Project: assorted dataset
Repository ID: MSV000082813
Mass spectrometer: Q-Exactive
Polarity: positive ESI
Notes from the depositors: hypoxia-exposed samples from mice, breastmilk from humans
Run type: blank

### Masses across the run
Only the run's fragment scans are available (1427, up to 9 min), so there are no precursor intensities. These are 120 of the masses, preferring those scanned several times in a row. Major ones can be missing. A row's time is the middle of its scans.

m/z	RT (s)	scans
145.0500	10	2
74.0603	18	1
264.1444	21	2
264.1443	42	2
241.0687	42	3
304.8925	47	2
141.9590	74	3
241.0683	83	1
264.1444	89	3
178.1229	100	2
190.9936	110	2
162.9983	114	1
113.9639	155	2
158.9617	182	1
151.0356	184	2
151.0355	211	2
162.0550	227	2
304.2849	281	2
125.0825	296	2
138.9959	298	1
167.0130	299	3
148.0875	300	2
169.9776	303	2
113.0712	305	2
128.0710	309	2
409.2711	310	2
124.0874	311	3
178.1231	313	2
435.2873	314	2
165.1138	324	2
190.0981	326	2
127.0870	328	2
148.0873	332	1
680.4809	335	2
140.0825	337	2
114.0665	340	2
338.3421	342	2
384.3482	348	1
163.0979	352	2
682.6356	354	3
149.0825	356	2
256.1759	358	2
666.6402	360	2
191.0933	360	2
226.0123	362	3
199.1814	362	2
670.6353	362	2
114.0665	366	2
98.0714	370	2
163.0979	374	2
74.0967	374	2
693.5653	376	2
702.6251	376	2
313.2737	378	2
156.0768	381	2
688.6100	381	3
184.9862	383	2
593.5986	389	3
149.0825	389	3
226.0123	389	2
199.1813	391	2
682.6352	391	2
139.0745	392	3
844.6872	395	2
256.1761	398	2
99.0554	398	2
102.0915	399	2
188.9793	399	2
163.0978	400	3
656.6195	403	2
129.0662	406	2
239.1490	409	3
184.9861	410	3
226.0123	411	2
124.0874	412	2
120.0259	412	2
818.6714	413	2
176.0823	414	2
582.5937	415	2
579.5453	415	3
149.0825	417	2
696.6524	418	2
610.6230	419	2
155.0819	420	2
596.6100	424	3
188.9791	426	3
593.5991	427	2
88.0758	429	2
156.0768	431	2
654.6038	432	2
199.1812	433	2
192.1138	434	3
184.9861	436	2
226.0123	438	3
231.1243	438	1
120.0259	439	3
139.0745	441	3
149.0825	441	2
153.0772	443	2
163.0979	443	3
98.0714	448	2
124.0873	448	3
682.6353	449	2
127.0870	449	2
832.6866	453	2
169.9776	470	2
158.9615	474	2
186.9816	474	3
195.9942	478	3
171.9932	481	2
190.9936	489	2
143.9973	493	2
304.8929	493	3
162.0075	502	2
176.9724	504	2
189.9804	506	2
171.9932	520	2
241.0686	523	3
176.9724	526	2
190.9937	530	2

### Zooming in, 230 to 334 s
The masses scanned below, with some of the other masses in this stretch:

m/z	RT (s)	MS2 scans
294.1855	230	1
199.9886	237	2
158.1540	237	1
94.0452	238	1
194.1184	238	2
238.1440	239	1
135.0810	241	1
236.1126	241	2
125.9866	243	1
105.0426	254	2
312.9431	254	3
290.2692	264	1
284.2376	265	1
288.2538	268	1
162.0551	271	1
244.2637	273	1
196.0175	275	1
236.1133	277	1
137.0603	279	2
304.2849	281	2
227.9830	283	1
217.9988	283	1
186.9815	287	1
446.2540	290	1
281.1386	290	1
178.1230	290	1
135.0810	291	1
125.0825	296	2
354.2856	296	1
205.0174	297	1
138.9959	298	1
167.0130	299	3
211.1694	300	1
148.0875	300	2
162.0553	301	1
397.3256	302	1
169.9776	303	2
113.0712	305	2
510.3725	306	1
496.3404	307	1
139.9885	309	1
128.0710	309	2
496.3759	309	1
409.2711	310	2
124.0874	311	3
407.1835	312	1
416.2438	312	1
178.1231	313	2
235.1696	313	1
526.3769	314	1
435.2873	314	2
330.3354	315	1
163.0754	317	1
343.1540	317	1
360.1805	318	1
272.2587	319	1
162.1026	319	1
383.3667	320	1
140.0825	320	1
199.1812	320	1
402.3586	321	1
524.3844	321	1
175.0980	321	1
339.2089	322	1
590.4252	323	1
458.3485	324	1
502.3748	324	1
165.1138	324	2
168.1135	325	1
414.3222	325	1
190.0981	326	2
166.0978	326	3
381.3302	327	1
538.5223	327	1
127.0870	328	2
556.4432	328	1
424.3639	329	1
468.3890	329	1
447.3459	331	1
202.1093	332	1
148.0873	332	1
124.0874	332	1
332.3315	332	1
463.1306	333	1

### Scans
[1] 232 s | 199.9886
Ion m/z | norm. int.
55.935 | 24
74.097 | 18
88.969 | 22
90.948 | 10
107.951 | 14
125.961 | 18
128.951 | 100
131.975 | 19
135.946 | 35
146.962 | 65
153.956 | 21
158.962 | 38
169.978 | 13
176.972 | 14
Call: Reads as inorganic or metal-containing ion. (p = 0.80)

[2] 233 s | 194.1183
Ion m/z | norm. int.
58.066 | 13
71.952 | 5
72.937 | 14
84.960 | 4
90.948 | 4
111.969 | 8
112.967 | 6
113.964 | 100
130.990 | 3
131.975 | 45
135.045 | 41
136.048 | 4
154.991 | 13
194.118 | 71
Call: Best ion formula, uncertain: C11H16NO2+. This scan alone may not settle the call. Some main peaks are unassigned, so the spectrum may be mixed.

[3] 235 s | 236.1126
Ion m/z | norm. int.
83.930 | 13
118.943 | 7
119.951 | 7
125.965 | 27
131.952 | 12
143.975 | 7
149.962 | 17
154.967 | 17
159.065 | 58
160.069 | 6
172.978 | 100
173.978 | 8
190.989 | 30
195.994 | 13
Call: Composition C9H18NO6+; not identified further. Some main peaks are unassigned, so the spectrum may be mixed.

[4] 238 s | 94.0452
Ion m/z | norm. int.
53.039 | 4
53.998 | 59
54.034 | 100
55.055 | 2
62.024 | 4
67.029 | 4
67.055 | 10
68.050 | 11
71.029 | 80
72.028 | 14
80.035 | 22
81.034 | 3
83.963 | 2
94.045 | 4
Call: No formula scored well. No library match.

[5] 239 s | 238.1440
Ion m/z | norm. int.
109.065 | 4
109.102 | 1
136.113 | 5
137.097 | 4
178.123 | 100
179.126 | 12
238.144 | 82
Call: Likely formula C13H19NO3 ([M+H]+, ion C13H20NO3+). (p = 0.85).
Fragment ions: 136.113 C9H14N+ (C4H6O3 lost); 137.097 C9H13O+ (C4H7NO2 lost); 178.123 C11H16NO+ (C2H4O2 lost); 238.144 C13H20NO3+ (precursor)

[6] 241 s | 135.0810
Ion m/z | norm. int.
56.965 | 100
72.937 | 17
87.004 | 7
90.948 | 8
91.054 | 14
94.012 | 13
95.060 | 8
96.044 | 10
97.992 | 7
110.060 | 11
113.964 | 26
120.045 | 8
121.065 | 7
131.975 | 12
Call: Best ion formula, uncertain: C9H11O+. This scan alone may not settle the call. Some main peaks are unassigned, so the spectrum may be mixed.

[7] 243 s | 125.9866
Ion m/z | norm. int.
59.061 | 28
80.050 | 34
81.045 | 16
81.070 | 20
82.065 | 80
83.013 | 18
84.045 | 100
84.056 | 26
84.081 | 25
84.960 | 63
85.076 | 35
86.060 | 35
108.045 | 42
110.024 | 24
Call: No formula scored well. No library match.

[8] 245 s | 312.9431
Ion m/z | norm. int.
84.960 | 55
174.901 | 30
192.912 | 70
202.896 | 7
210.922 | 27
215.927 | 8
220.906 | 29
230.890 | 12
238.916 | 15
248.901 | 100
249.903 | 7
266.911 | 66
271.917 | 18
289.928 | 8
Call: Reads as inorganic or metal-containing ion. (p = 0.80)

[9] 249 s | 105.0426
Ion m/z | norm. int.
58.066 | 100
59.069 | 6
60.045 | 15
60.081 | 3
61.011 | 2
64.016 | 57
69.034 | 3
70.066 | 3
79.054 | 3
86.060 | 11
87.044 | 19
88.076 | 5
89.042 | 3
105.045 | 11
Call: Composition C4H6N2Na+; not identified further. This ion alone may not settle the call. Some main peaks are unassigned, so the spectrum may be mixed.

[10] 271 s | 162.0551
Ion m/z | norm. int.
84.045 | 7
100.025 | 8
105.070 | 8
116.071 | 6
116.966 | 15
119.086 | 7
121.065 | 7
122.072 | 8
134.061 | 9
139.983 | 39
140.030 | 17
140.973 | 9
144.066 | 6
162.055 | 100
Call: Likely formula C9H7NO2 ([M+H]+, ion C9H8NO2+).

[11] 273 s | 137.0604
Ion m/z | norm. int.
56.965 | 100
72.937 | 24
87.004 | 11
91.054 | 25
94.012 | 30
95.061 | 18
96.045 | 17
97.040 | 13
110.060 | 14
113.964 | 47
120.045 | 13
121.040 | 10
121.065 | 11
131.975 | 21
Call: Best ion formula, uncertain: C8H9O2+. May be an in-source fragment.

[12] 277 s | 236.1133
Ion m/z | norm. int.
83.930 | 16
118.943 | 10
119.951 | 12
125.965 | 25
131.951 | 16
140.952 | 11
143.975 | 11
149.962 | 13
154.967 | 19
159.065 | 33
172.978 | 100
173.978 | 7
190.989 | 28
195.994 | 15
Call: Composition C9H18NO6+; not identified further. Some main peaks are unassigned, so the spectrum may be mixed.

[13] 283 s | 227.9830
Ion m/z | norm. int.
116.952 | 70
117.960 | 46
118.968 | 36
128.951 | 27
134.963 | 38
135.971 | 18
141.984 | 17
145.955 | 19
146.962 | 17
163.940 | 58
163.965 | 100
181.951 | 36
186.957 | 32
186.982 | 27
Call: Reads as inorganic or metal-containing ion. (p = 0.80)

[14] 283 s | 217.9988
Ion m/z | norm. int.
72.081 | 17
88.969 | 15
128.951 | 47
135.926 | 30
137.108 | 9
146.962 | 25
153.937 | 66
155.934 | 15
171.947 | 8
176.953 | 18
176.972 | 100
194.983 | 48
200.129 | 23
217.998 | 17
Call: Reads as inorganic or metal-containing ion. (p = 0.80)

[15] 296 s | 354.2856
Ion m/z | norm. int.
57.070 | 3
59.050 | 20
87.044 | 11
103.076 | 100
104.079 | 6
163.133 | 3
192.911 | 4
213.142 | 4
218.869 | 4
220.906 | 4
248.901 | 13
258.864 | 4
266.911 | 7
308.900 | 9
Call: By mass alone: 103.076 C5H11O2+, 87.044 C4H7O2+, 59.050 C3H7O+. No formula scored well. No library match.

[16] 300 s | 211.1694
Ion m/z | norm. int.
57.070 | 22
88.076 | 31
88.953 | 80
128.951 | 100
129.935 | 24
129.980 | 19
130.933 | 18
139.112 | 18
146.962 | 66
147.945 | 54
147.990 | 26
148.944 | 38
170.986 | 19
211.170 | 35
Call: Composition C13H23O2+; not identified further. This scan alone may not settle the call. Some main peaks are unassigned, so the spectrum may be mixed.

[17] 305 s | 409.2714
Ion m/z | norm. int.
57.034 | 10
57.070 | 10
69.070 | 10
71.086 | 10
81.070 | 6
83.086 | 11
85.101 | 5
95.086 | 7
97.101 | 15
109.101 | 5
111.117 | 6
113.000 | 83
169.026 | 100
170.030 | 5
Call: Likely formula C20H41O6P ([M+H]+, ion C20H42O6P+). (p = 0.89).
Fragment ions: 57.034 C3H5O+; 57.070 C4H9+; 69.070 C5H9+; 71.086 C5H11+; 81.070 C6H9+; 83.086 C6H11+; 85.101 C6H13+; 95.086 C7H11+; 97.101 C7H13+; 109.101 C8H13+; 111.117 C8H15+; 113.000 CH6O4P+; 169.026 C4H10O5P+
Possible structures for C20H41O6P [M+H]+ (probability): CCCCCCCCCCCCCCCC1OCC(COP(=O)(O)OC)O1 (in silico): 0.19; none of these: 0.81

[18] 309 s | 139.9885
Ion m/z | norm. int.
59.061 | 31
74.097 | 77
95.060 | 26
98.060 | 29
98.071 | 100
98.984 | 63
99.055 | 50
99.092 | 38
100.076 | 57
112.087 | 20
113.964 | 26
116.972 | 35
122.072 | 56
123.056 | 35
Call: No formula scored well. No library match.

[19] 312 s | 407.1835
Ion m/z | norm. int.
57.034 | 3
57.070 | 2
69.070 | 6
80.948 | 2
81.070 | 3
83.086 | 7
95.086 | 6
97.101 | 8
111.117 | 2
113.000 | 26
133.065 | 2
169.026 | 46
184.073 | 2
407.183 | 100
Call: Best ion formula, uncertain: C23H28NaO5+. (p = 0.59).
Fragment ions: 57.034 C3H5O+; 57.070 C4H9+; 69.070 C5H9+; 81.070 C6H9+; 83.086 C6H11+; 95.086 C7H11+; 97.101 C7H13+; 111.117 C8H15+; 133.065 C9H9O+; 169.026 C9H6NaO2+; 407.183 C23H28NaO5+ (precursor)

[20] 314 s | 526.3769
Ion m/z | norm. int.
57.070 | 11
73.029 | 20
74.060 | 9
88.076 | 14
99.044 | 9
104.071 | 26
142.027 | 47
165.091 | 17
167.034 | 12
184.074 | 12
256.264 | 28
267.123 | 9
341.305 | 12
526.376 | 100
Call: By mass alone: 104.071 C4H10NO2+, 99.044 C5H7O2+, 88.076 C4H10NO+, 74.060 C3H8NO+, 73.029 C3H5O2+, 57.070 C4H9+. No formula scored well. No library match.

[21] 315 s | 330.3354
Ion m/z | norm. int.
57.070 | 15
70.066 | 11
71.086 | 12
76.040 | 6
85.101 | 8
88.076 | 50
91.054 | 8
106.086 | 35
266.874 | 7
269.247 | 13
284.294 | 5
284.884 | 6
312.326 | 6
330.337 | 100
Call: Best ion formula, uncertain: C20H44NO2+. This scan alone may not settle the call. (p = 0.60).
Fragment ions: 57.070 C4H9+; 71.086 C5H11+; 85.101 C6H13+; 284.294 C18H38NO+ (C2H6O lost); 312.326 C20H42NO+ (H2O lost); 330.337 C20H44NO2+ (precursor)

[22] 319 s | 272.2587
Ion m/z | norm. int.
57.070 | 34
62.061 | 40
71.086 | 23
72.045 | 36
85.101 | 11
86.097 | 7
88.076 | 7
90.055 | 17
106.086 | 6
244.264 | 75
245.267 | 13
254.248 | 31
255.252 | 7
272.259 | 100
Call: Lipid: NAE 14:0 (C16H33NO2, [M+H]+). Branching and the place of the chain on the backbone are not determined.
Fragment ions: 57.070 C4H9+; 62.061 C2H8NO+; 71.086 C5H11+; 72.045 C3H6NO+; 85.101 C6H13+ (C10H21NO2 lost); 88.076 C4H10NO+ (C12H24O lost); 90.055 C3H8NO2+ (C13H26 lost); 106.086 C4H12NO2+ (C12H22 lost); 244.264 C15H34NO+ (CO lost); 254.248 C16H32NO+ (H2O lost); 272.259 C16H34NO2+ (precursor)

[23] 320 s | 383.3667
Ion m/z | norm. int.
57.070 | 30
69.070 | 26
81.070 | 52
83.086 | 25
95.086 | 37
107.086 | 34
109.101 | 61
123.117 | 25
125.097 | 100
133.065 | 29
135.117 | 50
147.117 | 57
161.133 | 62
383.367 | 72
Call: By mass alone: 161.133 C12H17+, 147.117 C11H15+, 135.117 C10H15+, 125.097 C8H13O+, 123.117 C9H15+, 109.101 C8H13+, 107.086 C8H11+, 95.086 C7H11+, 83.086 C6H11+, 81.070 C6H9+, 69.070 C5H9+, 57.070 C4H9+. No formula scored well. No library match.

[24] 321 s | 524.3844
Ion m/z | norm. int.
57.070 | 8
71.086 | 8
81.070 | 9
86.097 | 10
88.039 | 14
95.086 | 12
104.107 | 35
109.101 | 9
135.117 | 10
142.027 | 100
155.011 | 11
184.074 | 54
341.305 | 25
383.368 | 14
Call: By mass alone: 135.117 C10H15+, 109.101 C8H13+, 104.107 C5H14NO+, 95.086 C7H11+, 88.039 C3H6NO2+, 86.097 C5H12N+, 81.070 C6H9+, 71.086 C5H11+, 57.070 C4H9+. No formula scored well. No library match.

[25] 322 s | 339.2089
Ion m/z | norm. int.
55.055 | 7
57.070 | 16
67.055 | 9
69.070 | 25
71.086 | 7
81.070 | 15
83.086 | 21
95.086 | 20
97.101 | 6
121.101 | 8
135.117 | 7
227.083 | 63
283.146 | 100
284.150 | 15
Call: Neutral losses: C4H8 to 283.146. By mass alone: 135.117 C10H15+, 121.101 C9H13+, 97.101 C7H13+, 95.086 C7H11+, 83.086 C6H11+, 81.070 C6H9+, 71.086 C5H11+, 69.070 C5H9+, 67.055 C5H7+, 57.070 C4H9+, 55.055 C4H7+. Tentative formulas, best first: C20H32ClO2+ 0.14. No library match.

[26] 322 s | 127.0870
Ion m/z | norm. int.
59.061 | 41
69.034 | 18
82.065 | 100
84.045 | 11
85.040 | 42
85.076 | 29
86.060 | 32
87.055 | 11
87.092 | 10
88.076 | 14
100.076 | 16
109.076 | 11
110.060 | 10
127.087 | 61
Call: Composition C6H11N2O+; not identified further. (p = 0.97).
Fragment ions: 59.061 C2H7N2+ (C4H4O lost); 69.034 C4H5O+ (C2H6N2 lost); 82.065 C5H8N+ (CH3NO lost); 84.045 C4H6NO+ (C2H5N lost); 85.040 C3H5N2O+ (C3H6 lost); 85.076 C4H9N2+ (C2H2O lost); 86.060 C4H8NO+ (C2H3N lost); 87.055 C3H7N2O+ (C3H4 lost); 88.076 C4H10NO+ (C2HN lost); 100.076 C5H10NO+ (HCN lost); 109.076 C6H9N2+ (H2O lost); 110.060 C6H8NO+ (NH3 lost); 127.087 C6H11N2O+ (precursor)

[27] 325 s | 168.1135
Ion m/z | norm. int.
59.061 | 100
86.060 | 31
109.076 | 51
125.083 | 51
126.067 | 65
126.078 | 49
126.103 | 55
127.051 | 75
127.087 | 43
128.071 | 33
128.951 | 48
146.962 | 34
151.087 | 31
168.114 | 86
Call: Best ion formula, uncertain: C8H14N3O+. (p = 0.85).
Fragment ions: 59.061 C2H7N2+ (C6H7NO lost); 86.060 C4H8NO+ (C4H6N2 lost); 109.076 C6H9N2+ (C2H5NO lost); 126.067 C5H8N3O+ (C3H6 lost); 126.103 C6H12N3+ (C2H2O lost); 127.087 C6H11N2O+ (C2H3N lost); 151.087 C8H11N2O+ (NH3 lost); 168.114 C8H14N3O+ (precursor)

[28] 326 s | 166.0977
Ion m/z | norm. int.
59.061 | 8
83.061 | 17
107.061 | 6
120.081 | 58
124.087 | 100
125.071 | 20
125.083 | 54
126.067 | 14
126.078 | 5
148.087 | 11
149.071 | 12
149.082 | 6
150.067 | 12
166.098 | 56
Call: Composition C8H12N3O+; not identified further. (p = 0.96).
Fragment ions: 59.061 C2H7N2+ (C6H5NO lost); 83.061 C4H7N2+ (C4H5NO lost); 107.061 C6H7N2+ (C2H5NO lost); 124.087 C6H10N3+ (C2H2O lost); 125.071 C6H9N2O+ (C2H3N lost); 126.067 C5H8N3O+ (C3H4 lost); 148.087 C8H10N3+ (H2O lost); 149.071 C8H9N2O+ (NH3 lost); 150.067 C7H8N3O+ (CH4 lost); 166.098 C8H12N3O+ (precursor)

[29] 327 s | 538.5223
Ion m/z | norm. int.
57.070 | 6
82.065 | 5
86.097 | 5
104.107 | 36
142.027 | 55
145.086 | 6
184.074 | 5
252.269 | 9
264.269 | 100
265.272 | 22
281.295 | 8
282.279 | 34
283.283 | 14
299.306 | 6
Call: Level 3: Cer 18:1;O2/16:0 | C34H67NO3 | [M+H]+.
Fragment ions: 57.070 C4H9+; 82.065 C5H8N+; 145.086 C7H13O3+; 252.269 C17H34N+; 264.269 C18H34N+; 282.279 C18H36NO+

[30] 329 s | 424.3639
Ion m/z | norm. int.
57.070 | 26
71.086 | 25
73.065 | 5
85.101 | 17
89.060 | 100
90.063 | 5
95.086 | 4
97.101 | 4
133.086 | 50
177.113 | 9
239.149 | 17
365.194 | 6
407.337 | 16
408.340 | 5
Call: [M+NH4]+ of C22H46O6; a weak lead is Laureth-5, CCCCCCCCCCCCOCCOCCOCCOCCOCCO or something close to it. (p = 0.69). Class: Organooxygen compounds.
Fragment ions: 57.070 C4H9+; 71.086 C5H11+; 73.065 C4H9O+; 85.101 C6H13+; 239.149 C10H23O6+ (C12H27N lost); 407.337 C22H47O6+ (NH3 lost)

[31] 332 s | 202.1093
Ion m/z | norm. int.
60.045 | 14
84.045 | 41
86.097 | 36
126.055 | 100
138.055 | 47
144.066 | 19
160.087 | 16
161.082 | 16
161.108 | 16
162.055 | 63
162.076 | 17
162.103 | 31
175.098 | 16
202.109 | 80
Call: Neutral losses: HCN to 175.098. By mass alone: 161.108 C10H13N2+, 161.082 C8H9N4+, 160.087 C9H10N3+, 144.066 C6H10NO3+, 126.055 C6H8NO2+, 86.097 C5H12N+, 84.045 C4H6NO+, 60.045 C2H6NO+. No formula scored well. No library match.

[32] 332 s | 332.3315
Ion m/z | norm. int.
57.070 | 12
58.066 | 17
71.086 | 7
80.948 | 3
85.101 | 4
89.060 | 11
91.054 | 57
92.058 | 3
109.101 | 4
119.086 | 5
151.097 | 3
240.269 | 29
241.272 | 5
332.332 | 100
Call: [M]+ of C23H42N: Benzyl-dimethyl-tetradecylammonium, CCCCCCCCCCCCCC[N+](C)(C)Cc1ccccc1, or an isomer much like it. (p = 0.94). Class: Benzene and substituted derivatives.
Fragment ions: 57.070 C4H9+; 58.066 C3H8N+; 71.086 C5H11+; 85.101 C6H13+; 91.054 C7H7+; 109.101 C8H13+; 119.086 C9H11+; 240.269 C16H34N+ (C7H8 lost); 332.332 C23H42N+ (precursor)

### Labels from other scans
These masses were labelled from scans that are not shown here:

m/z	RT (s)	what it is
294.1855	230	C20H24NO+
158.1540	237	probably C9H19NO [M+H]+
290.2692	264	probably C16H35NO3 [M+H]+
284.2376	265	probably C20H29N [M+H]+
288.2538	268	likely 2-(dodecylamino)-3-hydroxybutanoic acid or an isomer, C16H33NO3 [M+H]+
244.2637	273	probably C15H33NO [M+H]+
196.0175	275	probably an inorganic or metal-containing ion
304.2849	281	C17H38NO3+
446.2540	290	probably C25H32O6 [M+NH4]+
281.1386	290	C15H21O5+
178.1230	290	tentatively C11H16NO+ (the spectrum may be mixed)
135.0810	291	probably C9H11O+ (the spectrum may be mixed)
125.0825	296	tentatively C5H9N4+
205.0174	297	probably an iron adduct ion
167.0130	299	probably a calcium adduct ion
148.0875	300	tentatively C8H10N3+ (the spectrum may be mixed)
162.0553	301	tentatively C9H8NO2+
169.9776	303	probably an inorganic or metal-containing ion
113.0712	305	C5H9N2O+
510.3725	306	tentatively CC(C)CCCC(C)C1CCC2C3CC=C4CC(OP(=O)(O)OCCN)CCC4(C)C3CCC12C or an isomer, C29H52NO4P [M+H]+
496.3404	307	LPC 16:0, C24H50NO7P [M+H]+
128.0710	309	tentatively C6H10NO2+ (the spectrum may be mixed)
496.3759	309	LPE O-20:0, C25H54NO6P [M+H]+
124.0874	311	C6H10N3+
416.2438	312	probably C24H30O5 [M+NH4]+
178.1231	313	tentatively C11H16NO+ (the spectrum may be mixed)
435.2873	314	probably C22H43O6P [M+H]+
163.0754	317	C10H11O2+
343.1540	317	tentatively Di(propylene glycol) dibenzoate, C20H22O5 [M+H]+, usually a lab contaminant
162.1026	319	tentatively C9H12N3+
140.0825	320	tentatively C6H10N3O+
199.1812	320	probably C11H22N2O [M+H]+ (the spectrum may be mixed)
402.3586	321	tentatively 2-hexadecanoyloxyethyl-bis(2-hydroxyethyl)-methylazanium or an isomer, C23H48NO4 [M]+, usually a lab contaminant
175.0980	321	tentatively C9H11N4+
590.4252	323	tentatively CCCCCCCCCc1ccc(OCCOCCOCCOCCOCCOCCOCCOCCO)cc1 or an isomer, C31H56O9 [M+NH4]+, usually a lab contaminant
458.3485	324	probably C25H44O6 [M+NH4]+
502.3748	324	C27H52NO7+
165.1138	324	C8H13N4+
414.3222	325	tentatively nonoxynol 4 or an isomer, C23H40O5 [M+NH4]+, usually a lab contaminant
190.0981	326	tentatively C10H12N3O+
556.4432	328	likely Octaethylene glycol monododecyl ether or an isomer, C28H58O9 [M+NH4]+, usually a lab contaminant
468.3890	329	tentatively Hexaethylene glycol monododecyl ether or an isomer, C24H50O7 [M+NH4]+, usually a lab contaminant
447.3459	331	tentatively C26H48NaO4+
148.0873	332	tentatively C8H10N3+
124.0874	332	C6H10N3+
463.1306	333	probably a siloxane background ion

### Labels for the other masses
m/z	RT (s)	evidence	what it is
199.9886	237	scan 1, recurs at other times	probably an inorganic or metal-containing ion (perhaps background, or a peak's tail)
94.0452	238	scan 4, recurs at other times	unassigned (perhaps background, or a peak's tail)
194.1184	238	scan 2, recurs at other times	tentatively C11H16NO2+ (the spectrum may be mixed) (perhaps background, or a peak's tail)
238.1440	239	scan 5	probably C13H19NO3 [M+H]+
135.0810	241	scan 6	tentatively C9H11O+ (the spectrum may be mixed)
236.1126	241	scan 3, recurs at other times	probably C9H18NO6+ (the spectrum may be mixed) (perhaps background, or a peak's tail)
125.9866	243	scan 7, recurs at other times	unassigned (perhaps background, or a peak's tail)
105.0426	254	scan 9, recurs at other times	probably C4H6N2Na+ (the spectrum may be mixed) (perhaps background, or a peak's tail)
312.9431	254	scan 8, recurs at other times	probably an inorganic or metal-containing ion (perhaps background, or a peak's tail)
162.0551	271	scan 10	probably C9H7NO2 [M+H]+
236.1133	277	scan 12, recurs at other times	probably C9H18NO6+ (the spectrum may be mixed) (perhaps background, or a peak's tail)
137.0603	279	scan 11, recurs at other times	tentatively C8H9O2+ (perhaps background, or a peak's tail)
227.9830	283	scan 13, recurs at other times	probably an inorganic or metal-containing ion (perhaps background, or a peak's tail)
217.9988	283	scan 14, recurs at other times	probably an inorganic or metal-containing ion (perhaps background, or a peak's tail)
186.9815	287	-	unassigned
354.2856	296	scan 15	unassigned
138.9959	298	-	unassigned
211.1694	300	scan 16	probably C13H23O2+ (the spectrum may be mixed)
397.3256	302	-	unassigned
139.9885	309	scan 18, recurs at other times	unassigned (perhaps background, or a peak's tail)
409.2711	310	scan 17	probably C20H41O6P [M+H]+
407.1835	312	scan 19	tentatively C23H28NaO5+
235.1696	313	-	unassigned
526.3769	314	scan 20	unassigned
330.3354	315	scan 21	tentatively C20H44NO2+
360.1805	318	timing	probably [M+NH4]+ of the molecule that gives 343.1540 (tentatively Di(propylene glycol) dibenzoate), usually a lab contaminant
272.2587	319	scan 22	NAE 14:0, C16H33NO2 [M+H]+
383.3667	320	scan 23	unassigned
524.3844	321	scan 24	unassigned
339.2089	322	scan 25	unassigned
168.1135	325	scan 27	tentatively C8H14N3O+
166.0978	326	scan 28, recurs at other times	C8H12N3O+ (perhaps background, or a peak's tail)
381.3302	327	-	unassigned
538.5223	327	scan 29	Cer 18:1;O2/16:0, C34H67NO3 [M+H]+
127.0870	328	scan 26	C6H11N2O+
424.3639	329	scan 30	tentatively Laureth-5 or an isomer, C22H46O6 [M+NH4]+, usually a lab contaminant
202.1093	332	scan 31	unassigned
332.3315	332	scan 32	Benzyl-dimethyl-tetradecylammonium or an isomer, C23H42N [M]+, usually a lab contaminant

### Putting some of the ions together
- At 317 s, 2 masses probably come from one molecule, tentatively Di(propylene glycol) dibenzoate (C20H22O5), usually a lab contaminant: 343.1540 [M+H]+ and 360.1805 [M+NH4]+.